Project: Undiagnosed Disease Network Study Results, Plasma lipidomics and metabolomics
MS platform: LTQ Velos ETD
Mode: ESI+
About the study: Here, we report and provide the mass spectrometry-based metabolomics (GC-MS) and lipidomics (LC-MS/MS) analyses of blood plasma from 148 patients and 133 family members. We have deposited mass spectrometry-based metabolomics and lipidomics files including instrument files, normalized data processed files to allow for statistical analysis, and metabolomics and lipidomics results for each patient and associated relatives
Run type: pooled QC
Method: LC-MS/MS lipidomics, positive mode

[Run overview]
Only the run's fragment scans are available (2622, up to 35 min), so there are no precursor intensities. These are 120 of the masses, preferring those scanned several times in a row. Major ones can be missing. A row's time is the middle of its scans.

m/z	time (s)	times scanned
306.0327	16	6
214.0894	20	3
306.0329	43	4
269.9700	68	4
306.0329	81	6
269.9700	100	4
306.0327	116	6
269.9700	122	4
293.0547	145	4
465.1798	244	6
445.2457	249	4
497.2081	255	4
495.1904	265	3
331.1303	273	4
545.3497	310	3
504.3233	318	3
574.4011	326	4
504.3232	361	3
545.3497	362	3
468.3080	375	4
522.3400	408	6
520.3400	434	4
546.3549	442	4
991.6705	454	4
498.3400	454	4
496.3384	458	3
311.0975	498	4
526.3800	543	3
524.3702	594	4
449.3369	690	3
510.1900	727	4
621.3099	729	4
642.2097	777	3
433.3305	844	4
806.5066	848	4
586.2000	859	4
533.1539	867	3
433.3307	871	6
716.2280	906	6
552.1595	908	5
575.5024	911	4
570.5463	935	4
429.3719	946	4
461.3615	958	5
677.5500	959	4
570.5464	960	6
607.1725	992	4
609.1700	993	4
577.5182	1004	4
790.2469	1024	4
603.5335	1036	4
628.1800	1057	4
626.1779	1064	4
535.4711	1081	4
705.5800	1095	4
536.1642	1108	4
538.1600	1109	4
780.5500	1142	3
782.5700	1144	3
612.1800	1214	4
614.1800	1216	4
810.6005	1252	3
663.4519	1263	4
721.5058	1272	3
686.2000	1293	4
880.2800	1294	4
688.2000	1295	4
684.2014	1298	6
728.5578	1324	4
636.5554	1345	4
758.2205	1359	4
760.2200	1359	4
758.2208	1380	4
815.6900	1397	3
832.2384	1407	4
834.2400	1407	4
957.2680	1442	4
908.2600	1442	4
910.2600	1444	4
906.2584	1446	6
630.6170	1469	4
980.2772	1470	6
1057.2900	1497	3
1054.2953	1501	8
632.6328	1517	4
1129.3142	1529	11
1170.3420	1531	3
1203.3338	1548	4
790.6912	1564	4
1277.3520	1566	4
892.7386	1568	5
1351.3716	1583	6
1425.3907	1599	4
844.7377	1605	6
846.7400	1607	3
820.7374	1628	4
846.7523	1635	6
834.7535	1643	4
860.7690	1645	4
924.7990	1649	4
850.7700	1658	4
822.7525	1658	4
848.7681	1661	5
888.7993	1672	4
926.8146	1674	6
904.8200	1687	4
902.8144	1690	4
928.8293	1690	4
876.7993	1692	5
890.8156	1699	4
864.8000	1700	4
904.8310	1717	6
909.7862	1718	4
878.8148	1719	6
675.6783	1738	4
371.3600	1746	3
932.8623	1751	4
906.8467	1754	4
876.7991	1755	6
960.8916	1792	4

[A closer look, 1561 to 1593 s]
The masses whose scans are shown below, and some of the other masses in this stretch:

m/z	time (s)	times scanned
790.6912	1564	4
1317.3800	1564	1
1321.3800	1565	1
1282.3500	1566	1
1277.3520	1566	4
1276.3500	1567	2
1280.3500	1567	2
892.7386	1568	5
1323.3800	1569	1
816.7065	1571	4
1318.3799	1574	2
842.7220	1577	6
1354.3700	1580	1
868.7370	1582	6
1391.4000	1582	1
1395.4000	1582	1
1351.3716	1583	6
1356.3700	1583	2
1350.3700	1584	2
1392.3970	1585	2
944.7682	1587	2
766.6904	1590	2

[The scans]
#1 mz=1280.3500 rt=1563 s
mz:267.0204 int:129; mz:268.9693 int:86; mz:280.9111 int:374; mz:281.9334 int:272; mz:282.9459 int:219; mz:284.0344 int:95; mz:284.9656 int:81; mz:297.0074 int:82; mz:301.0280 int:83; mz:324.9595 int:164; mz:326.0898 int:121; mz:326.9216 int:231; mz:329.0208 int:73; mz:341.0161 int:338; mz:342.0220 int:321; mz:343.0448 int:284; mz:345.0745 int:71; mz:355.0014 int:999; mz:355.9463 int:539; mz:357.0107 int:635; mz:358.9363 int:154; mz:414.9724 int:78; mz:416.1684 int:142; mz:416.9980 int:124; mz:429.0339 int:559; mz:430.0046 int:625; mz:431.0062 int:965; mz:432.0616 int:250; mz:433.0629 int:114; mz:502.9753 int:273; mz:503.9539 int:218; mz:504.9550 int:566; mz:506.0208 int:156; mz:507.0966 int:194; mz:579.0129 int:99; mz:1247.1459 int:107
Reads as siloxane background ion. This scan alone may not settle the call. Confidence 0.93.

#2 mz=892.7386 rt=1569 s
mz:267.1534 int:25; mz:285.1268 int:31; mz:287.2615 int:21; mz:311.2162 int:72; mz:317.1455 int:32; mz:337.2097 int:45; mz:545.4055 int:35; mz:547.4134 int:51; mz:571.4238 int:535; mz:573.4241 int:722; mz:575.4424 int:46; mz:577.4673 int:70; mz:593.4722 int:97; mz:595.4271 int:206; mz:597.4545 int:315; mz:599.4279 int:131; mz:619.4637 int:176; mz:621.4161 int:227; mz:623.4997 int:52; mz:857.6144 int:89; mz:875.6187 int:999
Ion formula probably C57H98NO6+. Much of the strong signal is not assigned to this ion.

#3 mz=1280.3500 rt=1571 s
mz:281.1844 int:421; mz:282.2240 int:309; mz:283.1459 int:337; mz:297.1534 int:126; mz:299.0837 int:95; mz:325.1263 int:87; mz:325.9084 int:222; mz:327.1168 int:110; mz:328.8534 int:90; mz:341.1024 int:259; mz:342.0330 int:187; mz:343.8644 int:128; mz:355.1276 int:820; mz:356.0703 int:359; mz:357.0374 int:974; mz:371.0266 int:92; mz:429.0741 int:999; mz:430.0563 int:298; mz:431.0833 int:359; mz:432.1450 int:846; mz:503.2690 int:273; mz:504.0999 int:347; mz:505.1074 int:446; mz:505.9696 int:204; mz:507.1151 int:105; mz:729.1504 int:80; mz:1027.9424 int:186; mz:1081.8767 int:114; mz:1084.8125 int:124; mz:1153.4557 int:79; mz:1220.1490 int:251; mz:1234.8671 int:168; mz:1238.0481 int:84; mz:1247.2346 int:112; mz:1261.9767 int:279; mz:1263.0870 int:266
Reads as siloxane background ion. This scan alone may not settle the call. Confidence 0.93.

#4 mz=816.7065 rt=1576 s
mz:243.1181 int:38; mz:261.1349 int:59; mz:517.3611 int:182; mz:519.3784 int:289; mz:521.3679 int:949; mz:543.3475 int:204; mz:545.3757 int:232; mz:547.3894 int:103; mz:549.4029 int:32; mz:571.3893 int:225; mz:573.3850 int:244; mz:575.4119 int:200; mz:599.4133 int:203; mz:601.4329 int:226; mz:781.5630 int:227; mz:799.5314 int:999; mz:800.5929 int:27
Ion formula probably C51H94NO6+. Much of the strong signal is not assigned to this ion.

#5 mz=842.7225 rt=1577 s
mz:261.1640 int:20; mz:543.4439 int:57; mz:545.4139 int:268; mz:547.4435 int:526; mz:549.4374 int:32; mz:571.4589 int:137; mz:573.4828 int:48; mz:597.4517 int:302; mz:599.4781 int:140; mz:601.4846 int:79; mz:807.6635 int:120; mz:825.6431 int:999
Ion formula C53H96NO6+; adduct and structure open. This scan alone may not settle the call. Much of the strong signal is not assigned to this ion.

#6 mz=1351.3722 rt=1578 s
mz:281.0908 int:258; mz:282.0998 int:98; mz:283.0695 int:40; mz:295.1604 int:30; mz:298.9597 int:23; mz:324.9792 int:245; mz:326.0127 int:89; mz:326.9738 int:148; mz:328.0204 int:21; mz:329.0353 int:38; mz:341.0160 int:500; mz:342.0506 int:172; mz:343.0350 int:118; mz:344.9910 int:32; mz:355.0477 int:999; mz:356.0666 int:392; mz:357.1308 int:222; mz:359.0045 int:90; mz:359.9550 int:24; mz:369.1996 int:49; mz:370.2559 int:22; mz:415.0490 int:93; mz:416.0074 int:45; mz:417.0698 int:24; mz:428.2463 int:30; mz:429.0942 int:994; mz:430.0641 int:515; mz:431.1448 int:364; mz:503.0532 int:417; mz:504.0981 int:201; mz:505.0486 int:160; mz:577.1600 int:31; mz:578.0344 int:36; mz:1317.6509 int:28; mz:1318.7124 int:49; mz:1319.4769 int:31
Reads as siloxane background ion. This scan alone may not settle the call. Confidence 0.93.

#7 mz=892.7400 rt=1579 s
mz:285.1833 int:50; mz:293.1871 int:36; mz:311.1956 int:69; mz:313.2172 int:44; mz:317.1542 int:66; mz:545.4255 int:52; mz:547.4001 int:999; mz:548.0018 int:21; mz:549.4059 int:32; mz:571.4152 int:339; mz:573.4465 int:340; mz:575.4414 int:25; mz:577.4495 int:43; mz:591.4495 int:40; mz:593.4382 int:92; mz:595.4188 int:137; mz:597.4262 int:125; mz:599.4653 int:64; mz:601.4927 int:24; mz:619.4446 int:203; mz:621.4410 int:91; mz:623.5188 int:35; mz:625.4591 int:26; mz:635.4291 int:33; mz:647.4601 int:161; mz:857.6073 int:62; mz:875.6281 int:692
Ion formula C57H98NO6+; adduct and structure open. This scan alone may not settle the call.

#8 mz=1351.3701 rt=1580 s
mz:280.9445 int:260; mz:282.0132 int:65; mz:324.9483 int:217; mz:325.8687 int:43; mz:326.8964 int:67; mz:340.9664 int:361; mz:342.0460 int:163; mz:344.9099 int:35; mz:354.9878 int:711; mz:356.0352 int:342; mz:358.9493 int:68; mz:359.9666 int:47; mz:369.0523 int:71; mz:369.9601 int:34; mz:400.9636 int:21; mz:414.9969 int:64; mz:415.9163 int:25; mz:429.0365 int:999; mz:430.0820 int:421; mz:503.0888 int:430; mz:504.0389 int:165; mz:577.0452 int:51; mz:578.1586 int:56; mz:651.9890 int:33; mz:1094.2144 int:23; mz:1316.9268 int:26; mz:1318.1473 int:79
Reads as siloxane background ion. This scan alone may not settle the call. Confidence 0.93.

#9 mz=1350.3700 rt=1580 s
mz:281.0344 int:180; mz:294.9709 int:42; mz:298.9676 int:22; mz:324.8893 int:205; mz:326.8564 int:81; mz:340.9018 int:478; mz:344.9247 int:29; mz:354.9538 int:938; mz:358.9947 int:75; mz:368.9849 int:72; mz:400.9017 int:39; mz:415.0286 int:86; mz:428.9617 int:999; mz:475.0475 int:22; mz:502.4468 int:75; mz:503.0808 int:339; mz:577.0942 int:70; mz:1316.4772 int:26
Reads as siloxane background ion. This scan alone may not settle the call. Confidence 0.93.

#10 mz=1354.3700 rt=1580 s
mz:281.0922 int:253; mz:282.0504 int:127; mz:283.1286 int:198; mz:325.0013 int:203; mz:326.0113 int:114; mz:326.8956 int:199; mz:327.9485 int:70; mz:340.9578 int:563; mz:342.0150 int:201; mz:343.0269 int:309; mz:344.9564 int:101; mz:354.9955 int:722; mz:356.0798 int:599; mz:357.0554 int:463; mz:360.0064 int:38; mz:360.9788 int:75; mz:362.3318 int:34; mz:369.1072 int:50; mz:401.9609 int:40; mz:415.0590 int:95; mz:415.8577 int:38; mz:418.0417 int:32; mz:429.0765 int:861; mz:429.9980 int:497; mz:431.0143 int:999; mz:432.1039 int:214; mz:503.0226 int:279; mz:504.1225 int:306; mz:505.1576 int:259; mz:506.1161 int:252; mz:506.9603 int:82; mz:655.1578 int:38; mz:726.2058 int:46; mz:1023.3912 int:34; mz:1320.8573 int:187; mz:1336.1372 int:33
Reads as siloxane background ion. This scan alone may not settle the call. Confidence 0.93.

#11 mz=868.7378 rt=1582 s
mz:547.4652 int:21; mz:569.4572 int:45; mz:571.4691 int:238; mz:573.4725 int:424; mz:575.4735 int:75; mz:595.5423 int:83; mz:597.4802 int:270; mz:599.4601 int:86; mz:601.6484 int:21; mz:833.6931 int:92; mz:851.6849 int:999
Ion formula C55H98NO6+; adduct and structure open. This scan alone may not settle the call. Much of the strong signal is not assigned to this ion.

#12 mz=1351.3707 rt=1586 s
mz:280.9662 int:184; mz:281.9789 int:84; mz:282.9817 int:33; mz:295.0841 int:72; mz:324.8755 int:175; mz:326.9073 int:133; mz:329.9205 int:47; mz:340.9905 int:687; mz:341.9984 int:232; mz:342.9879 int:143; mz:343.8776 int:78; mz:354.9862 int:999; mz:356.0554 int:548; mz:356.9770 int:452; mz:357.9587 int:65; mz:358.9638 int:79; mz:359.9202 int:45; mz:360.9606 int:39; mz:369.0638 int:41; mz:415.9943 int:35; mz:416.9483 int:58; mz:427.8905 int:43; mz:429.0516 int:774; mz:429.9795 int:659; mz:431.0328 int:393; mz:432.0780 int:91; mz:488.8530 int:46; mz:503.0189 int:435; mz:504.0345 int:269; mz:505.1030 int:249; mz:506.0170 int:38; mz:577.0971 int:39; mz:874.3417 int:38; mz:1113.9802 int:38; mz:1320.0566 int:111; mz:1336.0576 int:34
Reads as siloxane background ion. This scan alone may not settle the call. Confidence 0.93.

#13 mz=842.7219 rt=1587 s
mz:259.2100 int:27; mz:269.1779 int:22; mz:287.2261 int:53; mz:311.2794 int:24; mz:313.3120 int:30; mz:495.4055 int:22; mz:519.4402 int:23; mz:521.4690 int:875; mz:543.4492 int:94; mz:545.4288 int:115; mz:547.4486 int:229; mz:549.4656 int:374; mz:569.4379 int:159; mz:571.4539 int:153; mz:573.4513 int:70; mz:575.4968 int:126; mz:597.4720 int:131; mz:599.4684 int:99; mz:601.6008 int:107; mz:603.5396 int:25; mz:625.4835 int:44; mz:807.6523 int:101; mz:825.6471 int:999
Ion formula probably C53H96NO6+. Much of the strong signal is not assigned to this ion.

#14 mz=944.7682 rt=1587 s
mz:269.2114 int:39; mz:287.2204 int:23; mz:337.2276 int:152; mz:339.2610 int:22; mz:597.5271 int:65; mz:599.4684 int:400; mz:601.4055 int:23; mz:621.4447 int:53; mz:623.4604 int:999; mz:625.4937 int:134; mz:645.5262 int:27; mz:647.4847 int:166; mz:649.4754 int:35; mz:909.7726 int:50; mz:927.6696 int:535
Ion formula C61H102NO6+; adduct and structure open. This scan alone may not settle the call.

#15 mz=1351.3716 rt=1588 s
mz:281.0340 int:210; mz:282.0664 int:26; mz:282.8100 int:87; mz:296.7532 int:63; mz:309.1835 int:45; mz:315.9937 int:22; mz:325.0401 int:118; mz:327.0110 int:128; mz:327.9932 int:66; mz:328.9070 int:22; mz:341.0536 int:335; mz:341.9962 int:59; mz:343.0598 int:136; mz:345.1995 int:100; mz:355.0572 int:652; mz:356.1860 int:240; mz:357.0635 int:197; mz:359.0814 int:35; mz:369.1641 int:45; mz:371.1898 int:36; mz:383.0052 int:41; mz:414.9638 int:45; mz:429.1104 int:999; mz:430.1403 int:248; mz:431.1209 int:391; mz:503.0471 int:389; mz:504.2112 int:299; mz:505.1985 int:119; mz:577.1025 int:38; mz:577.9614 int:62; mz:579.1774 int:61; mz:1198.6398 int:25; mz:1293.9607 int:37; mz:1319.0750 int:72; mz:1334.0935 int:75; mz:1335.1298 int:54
Reads as siloxane background ion. This scan alone may not settle the call. Confidence 0.93.

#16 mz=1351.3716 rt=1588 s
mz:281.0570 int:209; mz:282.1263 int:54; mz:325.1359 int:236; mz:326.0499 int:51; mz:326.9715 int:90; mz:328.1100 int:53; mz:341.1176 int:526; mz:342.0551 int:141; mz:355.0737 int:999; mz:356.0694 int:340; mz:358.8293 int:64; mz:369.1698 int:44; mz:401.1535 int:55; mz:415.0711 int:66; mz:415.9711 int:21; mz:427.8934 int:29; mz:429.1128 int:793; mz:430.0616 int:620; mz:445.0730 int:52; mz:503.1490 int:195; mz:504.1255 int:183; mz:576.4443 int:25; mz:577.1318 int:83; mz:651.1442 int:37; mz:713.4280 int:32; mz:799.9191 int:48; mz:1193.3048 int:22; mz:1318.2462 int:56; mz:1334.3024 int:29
Reads as siloxane background ion. This scan alone may not settle the call. Confidence 0.93.

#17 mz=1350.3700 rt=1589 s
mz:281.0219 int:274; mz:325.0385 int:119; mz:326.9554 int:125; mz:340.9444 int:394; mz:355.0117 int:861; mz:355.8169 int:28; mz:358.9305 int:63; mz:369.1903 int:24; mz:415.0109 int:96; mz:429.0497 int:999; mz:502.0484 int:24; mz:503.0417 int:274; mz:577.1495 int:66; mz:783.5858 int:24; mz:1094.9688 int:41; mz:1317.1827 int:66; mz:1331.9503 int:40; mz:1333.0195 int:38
Reads as siloxane background ion. This scan alone may not settle the call. Confidence 0.93.

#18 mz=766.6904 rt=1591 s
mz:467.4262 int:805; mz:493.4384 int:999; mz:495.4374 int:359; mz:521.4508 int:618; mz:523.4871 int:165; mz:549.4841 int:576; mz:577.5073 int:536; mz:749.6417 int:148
Ion formula C47H92NO6+; adduct and structure open.

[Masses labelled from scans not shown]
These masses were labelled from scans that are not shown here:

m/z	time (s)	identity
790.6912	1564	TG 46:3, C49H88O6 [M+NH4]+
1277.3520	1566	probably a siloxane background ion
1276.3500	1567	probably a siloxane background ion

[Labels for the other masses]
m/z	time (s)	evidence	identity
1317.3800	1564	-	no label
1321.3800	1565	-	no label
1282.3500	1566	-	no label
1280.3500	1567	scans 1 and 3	probably a siloxane background ion
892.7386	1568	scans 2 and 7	tentatively C57H98NO6+ (the spectrum may be mixed)
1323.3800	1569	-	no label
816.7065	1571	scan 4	tentatively C51H94NO6+ (the spectrum may be mixed)
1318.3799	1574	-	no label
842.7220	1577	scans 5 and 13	probably C53H96NO6+ (the spectrum may be mixed)
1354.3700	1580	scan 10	probably a siloxane background ion
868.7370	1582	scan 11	probably C55H98NO6+ (the spectrum may be mixed)
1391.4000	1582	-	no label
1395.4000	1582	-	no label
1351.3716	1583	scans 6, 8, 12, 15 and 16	probably a siloxane background ion
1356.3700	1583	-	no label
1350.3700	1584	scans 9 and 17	probably a siloxane background ion
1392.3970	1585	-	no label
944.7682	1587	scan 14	probably C61H102NO6+
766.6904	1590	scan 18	probably C47H92NO6+